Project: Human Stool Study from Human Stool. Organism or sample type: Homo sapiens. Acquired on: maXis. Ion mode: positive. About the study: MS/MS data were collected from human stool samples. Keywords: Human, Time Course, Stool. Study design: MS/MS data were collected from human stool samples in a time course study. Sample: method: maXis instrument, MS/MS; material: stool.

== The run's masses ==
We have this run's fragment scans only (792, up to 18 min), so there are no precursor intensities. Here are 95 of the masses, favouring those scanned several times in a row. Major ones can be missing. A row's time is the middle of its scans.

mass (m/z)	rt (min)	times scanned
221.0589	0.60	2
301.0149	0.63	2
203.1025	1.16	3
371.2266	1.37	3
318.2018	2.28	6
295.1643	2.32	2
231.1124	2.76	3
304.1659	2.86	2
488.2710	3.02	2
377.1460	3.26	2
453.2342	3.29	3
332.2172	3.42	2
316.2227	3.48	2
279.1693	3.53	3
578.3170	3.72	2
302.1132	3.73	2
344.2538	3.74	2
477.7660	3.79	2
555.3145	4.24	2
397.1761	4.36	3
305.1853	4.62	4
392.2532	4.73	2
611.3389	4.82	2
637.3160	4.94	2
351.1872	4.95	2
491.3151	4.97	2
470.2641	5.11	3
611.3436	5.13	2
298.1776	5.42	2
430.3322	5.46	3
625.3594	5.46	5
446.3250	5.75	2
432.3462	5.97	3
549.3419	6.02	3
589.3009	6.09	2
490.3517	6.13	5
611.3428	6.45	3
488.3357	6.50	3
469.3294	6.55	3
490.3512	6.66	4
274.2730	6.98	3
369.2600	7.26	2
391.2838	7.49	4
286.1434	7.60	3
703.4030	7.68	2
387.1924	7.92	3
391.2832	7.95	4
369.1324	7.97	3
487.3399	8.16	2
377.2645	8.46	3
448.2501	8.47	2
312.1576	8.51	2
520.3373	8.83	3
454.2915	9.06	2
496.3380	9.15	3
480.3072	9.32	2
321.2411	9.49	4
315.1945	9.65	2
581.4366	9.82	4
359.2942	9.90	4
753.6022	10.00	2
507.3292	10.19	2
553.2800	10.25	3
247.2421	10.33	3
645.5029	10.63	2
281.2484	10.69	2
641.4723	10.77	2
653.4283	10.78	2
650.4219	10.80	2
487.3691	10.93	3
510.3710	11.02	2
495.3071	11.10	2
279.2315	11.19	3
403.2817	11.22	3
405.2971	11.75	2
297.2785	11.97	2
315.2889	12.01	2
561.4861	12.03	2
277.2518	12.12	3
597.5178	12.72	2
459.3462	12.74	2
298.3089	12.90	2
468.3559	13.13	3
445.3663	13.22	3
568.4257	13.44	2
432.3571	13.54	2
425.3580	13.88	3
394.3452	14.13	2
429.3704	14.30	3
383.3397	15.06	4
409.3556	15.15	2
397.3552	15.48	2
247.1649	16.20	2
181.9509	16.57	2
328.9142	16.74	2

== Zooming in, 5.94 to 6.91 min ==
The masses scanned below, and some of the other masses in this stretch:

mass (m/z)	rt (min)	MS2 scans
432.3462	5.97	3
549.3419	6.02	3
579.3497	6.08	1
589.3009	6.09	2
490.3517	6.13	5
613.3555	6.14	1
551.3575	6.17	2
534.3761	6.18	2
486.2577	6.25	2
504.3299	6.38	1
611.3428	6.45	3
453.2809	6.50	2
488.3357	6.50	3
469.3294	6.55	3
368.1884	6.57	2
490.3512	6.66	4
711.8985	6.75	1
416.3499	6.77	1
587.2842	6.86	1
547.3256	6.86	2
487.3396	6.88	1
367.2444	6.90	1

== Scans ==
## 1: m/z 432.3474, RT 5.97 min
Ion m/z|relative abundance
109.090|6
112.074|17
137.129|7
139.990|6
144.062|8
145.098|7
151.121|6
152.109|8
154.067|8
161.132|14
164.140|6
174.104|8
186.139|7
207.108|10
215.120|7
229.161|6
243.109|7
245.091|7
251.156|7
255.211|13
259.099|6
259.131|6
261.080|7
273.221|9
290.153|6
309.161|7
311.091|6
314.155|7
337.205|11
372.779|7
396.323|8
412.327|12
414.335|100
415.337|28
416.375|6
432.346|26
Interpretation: Ion formula probably C27H46NO3+. (p = 0.80).
Fragment ions:
161.132: C12H17+
255.211: C19H27+ loss of C8H19NO3
273.221: C19H29O+ loss of C8H17NO2
414.335: C27H44NO2+ loss of H2O
432.346: C27H46NO3+ (precursor)

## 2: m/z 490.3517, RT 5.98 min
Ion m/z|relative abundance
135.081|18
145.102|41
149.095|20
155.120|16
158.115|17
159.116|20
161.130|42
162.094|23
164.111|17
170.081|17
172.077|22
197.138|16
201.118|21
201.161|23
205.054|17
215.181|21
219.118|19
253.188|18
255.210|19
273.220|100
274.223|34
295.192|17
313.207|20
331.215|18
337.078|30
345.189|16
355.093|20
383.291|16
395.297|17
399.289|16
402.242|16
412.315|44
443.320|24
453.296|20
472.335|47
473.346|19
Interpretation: Ion formula probably C29H48NO5+.

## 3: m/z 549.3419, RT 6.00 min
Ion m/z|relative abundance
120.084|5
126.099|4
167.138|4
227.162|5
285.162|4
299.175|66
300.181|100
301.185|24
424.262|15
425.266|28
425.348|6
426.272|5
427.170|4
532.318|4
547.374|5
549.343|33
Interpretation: The ion is C32H45N4O4+. A better scan would help confirm this.

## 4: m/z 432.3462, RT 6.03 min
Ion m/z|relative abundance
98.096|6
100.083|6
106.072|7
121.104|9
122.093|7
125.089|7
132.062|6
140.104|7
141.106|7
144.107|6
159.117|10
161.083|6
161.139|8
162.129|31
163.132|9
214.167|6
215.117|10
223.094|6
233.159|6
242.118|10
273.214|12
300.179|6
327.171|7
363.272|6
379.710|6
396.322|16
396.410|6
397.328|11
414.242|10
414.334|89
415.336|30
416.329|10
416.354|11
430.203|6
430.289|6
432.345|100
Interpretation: The ion is C27H46NO3+.

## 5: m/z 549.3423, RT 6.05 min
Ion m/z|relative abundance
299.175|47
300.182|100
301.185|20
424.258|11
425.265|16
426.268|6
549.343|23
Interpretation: C32H45N4O4+; most likely C32H44N4O4 as [M+H]+. No structure assigned. (p = 0.83). Likely class: Tetrapyrroles and derivatives. A better scan would help confirm this.
Fragment ions:
299.175: C18H23N2O2+
300.182: C18H24N2O2+•
424.258: C25H34N3O3+ loss of C7H11NO
549.343: C32H45N4O4+ (precursor)

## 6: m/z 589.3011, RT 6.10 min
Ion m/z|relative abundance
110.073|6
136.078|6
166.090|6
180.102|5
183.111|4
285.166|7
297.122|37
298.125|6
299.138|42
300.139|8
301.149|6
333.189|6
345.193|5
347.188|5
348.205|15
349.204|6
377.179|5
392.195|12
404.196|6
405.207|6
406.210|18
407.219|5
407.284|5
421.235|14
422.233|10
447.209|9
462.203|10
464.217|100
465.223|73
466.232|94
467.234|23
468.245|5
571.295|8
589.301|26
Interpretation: C33H41N4O6+; most likely C33H40N4O6 as [M+H]+. No structure assigned. (p = 0.83). Likely class: Tetrapyrroles and derivatives.
Fragment ions:
180.102: C10H14NO2+
297.122: C14H19NO6+•
299.138: C17H19N2O3+
345.193: C18H25N4O3+
348.205: C19H28N2O4+•
404.196: C24H26N3O3+ loss of C9H15NO3
405.207: C26H29O4+ loss of C7H12N4O2
406.210: C21H30N2O6+•
407.219: C21H31N2O6+ loss of C12H10N2
421.235: C22H33N2O6+ loss of C11H8N2
422.233: C26H32NO4+ loss of C7H9N3O2
447.209: C30H27N2O2+
462.203: C26H28N3O5+ loss of C7H13NO
464.217: C26H30N3O5+ loss of C7H11NO
466.232: C26H32N3O5+ loss of C7H9NO
589.301: C33H41N4O6+ (precursor)
Candidates for C33H40N4O6 [M+H]+, with the chance of each:
CC=C1C(=CC2=NC(=Cc3[nH]c(CC4NC(=O)C(CC)=C4C)c(C)c3CCC(=O)O)C(CCC(=O)O)=C2C)NC(=O)C1C (in silico) 13%
something else 87%

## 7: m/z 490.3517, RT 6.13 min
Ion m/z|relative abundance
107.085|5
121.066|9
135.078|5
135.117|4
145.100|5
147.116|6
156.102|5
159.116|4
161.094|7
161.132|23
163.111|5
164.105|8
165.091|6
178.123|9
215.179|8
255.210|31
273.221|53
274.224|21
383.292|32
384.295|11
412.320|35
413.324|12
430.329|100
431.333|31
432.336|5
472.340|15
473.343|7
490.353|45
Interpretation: C29H48NO5+; most likely C29H47NO5 as [M+H]+. No structure assigned. (p = 0.94).
Fragment ions:
107.085: C8H11+
121.066: C8H9O+
135.117: C10H15+
147.116: C11H15+
156.102: C8H14NO2+
159.116: C12H15+
161.132: C12H17+
165.091: C10H13O2+
178.123: C11H16NO+
215.179: C16H23+
255.210: C19H27+
273.221: C19H29O+
412.320: C27H42NO2+ loss of C2H6O3
430.329: C27H44NO3+ loss of C2H4O2
472.340: C29H46NO4+ loss of H2O
490.353: C29H48NO5+ (precursor)
Candidates for C29H47NO5 [M+H]+, with the chance of each:
CC(=O)OC1CC(CO)CNC12OC1CC3C4CCC5CC(O)CCC5(C)C4CCC3(C)C1C2C (in silico) 15%
CC(=O)OC1CCC2(C)C(CCC3C2CCC2(C)C3CC3OC4(NCC(CO)CC4O)C(C)C32)C1 (in silico) 3%
something else 82%

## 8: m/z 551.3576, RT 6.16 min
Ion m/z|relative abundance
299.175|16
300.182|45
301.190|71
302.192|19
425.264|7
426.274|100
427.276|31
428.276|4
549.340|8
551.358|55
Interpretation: Ion formula probably C32H47N4O4+. (p = 0.50).
Fragment ions:
299.175: C18H23N2O2+
300.182: C18H24N2O2+•
301.190: C18H25N2O2+
426.274: C25H36N3O3+ loss of C7H11NO
551.358: C32H47N4O4+ (precursor)

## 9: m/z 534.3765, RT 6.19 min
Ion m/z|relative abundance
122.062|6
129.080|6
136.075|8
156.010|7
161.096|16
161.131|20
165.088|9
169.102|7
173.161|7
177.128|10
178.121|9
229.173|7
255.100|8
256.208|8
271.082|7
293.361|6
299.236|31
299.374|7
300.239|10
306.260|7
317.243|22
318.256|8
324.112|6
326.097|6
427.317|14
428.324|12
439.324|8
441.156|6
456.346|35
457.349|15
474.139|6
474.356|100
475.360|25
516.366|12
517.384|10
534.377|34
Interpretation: Ion formula probably C31H52NO6+. A better scan would help confirm this. (p = 0.83).
Fragment ions:
161.096: C11H13O+
169.102: C13H13+
177.128: C12H17O+
299.236: C21H31O+
456.346: C29H46NO3+ loss of C2H6O3
474.356: C29H48NO4+ loss of C2H4O2
516.366: C31H50NO5+ loss of H2O
534.377: C31H52NO6+ (precursor)

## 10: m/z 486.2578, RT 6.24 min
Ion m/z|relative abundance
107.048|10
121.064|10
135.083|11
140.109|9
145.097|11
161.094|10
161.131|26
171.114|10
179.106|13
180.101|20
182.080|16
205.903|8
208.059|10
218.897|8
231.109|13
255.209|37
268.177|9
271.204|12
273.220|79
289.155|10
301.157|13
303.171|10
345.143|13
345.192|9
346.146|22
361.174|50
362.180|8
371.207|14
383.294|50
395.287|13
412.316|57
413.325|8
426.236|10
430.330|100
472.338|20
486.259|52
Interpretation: Ion formula probably C26H36N3O6+. A better scan would help confirm this.

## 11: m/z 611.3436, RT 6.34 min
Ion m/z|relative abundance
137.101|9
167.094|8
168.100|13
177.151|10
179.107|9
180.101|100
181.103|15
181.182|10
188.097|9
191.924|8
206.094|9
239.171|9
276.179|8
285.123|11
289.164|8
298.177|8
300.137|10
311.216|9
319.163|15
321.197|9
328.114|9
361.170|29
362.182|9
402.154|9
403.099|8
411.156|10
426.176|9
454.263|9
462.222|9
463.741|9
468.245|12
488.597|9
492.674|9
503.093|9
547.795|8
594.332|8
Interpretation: C33H47N4O7+; most likely C33H46N4O7 as [M+H]+. No structure assigned. (p = 0.88). Likely class: Tetrapyrroles and derivatives. A better scan would help confirm this.
Fragment ions:
168.100: C7H12N4O+•
179.107: C11H15O2+
180.101: C10H14NO2+
239.171: C8H23N4O4+
285.123: C16H17N2O3+
298.177: C14H24N3O4+
311.216: C13H31N2O6+
321.197: C21H25N2O+
411.156: C22H23N2O6+
462.222: C23H32N3O7+ loss of C10H15N

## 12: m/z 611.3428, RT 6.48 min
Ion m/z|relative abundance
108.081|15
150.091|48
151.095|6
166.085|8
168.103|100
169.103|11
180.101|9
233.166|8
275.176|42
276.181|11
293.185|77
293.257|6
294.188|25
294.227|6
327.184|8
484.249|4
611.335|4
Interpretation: C33H47N4O7+; most likely C33H46N4O7 as [M+H]+. No structure assigned. (p = 0.82). Likely class: Tetrapyrroles and derivatives.
Fragment ions:
108.081: C7H10N+
150.091: C9H12NO+
168.103: C9H14NO2+
233.166: C14H21N2O+
275.176: C16H23N2O2+
293.185: C16H25N2O3+
294.227: C14H32NO5+
327.184: C23H23N2+
484.249: C31H34NO4+

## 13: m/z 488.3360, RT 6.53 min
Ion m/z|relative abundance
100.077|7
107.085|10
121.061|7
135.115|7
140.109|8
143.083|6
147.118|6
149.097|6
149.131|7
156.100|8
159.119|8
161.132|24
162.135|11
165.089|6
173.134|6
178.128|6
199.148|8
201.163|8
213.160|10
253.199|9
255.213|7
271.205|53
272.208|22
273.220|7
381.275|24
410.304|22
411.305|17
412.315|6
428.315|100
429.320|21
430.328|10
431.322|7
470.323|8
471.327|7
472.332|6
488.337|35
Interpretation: Ion formula probably C29H46NO5+. A better scan would help confirm this. (p = 0.79).
Fragment ions:
107.085: C8H11+
147.118: C11H15+
161.132: C12H17+
199.148: C15H19+
271.205: C19H27O+
410.304: C27H40NO2+ loss of C2H6O3
428.315: C27H42NO3+ loss of C2H4O2
488.337: C29H46NO5+ (precursor)

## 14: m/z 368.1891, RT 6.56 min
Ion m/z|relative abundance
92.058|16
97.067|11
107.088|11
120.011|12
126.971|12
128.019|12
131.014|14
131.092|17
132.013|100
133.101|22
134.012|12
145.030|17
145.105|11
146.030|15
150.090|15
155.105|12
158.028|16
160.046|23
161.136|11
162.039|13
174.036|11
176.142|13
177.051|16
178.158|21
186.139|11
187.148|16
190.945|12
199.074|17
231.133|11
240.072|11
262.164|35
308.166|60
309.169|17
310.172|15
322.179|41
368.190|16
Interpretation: Ion formula probably C19H30NO4S+. A better scan would help confirm this.

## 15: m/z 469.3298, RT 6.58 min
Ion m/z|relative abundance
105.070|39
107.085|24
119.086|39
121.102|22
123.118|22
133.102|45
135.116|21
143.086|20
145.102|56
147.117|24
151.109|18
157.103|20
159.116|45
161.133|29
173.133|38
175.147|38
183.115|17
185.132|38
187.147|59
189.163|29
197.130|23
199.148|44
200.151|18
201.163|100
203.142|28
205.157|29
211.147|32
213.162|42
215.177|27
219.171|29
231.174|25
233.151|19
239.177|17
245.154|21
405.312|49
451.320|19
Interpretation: Ion formula probably C30H45O4+. A better scan would help confirm this. (p = 0.80).
Fragment ions:
105.070: C8H9+
107.085: C8H11+
119.086: C9H11+
121.102: C9H13+
133.102: C10H13+
135.116: C10H15+
143.086: C11H11+
145.102: C11H13+
147.117: C11H15+
159.116: C12H15+
161.133: C12H17+
173.133: C13H17+
185.132: C14H17+
199.148: C15H19+
201.163: C15H21+
231.174: C16H23O+
245.154: C16H21O2+
451.320: C30H43O3+ loss of H2O

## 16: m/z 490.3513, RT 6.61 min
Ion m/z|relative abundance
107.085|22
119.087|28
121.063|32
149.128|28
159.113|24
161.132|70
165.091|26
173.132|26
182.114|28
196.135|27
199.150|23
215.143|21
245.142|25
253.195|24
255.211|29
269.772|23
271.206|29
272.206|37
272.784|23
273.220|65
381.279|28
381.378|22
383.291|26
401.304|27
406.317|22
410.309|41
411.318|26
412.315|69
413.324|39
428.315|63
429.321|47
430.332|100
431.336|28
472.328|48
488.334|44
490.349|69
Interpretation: Losses from the precursor: C2H4O2 to 430.332. Fragments with one fitting formula: 173.132 C13H17+, 161.132 C12H17+, 149.128 C6H17N2O2+, 107.085 C8H11+. Formula: undetermined. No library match.

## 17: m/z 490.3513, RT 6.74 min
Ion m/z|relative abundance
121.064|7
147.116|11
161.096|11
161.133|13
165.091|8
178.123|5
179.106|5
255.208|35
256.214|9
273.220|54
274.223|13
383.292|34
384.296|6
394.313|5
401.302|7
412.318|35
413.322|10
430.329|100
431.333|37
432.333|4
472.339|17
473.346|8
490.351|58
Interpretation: The ion is C29H48NO5+. A better scan would help confirm this.

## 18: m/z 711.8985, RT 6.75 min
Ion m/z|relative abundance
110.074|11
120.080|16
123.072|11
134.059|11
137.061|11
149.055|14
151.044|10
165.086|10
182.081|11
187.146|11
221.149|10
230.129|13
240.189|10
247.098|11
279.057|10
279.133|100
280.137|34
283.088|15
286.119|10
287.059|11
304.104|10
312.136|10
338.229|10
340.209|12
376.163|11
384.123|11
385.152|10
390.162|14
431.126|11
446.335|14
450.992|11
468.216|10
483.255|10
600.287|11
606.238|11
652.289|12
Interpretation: Fragments with one fitting formula: 120.080 C8H10N+. Formula: undetermined. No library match.

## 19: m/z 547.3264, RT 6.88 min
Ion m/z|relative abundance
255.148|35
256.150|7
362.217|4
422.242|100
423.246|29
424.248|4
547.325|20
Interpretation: C32H43N4O4+; most likely C32H42N4O4 as [M+H]+. No structure assigned. (p = 0.78).
Fragment ions:
255.148: C16H19N2O+
422.242: C25H32N3O3+ loss of C7H11NO
547.325: C32H43N4O4+ (precursor)

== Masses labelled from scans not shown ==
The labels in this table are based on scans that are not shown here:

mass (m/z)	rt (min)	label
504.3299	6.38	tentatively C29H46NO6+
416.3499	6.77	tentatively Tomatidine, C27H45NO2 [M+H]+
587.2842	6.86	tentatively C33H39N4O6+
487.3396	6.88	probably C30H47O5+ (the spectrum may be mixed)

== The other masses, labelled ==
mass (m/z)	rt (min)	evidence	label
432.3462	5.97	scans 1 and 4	tentatively C27H46NO3+
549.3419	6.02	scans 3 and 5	probably C32H44N4O4 [M+H]+
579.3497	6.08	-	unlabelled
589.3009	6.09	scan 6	probably C33H40N4O6 [M+H]+
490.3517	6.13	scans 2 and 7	probably C29H47NO5 [M+H]+
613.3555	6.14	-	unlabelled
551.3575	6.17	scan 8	tentatively C32H47N4O4+
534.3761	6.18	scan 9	tentatively C31H52NO6+
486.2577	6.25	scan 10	tentatively C26H36N3O6+
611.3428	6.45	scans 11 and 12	probably C33H46N4O7 [M+H]+
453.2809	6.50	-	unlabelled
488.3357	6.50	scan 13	tentatively C29H46NO5+
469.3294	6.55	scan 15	tentatively C30H45O4+
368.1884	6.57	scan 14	tentatively C19H30NO4S+
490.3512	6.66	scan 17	probably C29H48NO5+
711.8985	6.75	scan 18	unlabelled
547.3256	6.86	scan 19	probably C32H42N4O4 [M+H]+
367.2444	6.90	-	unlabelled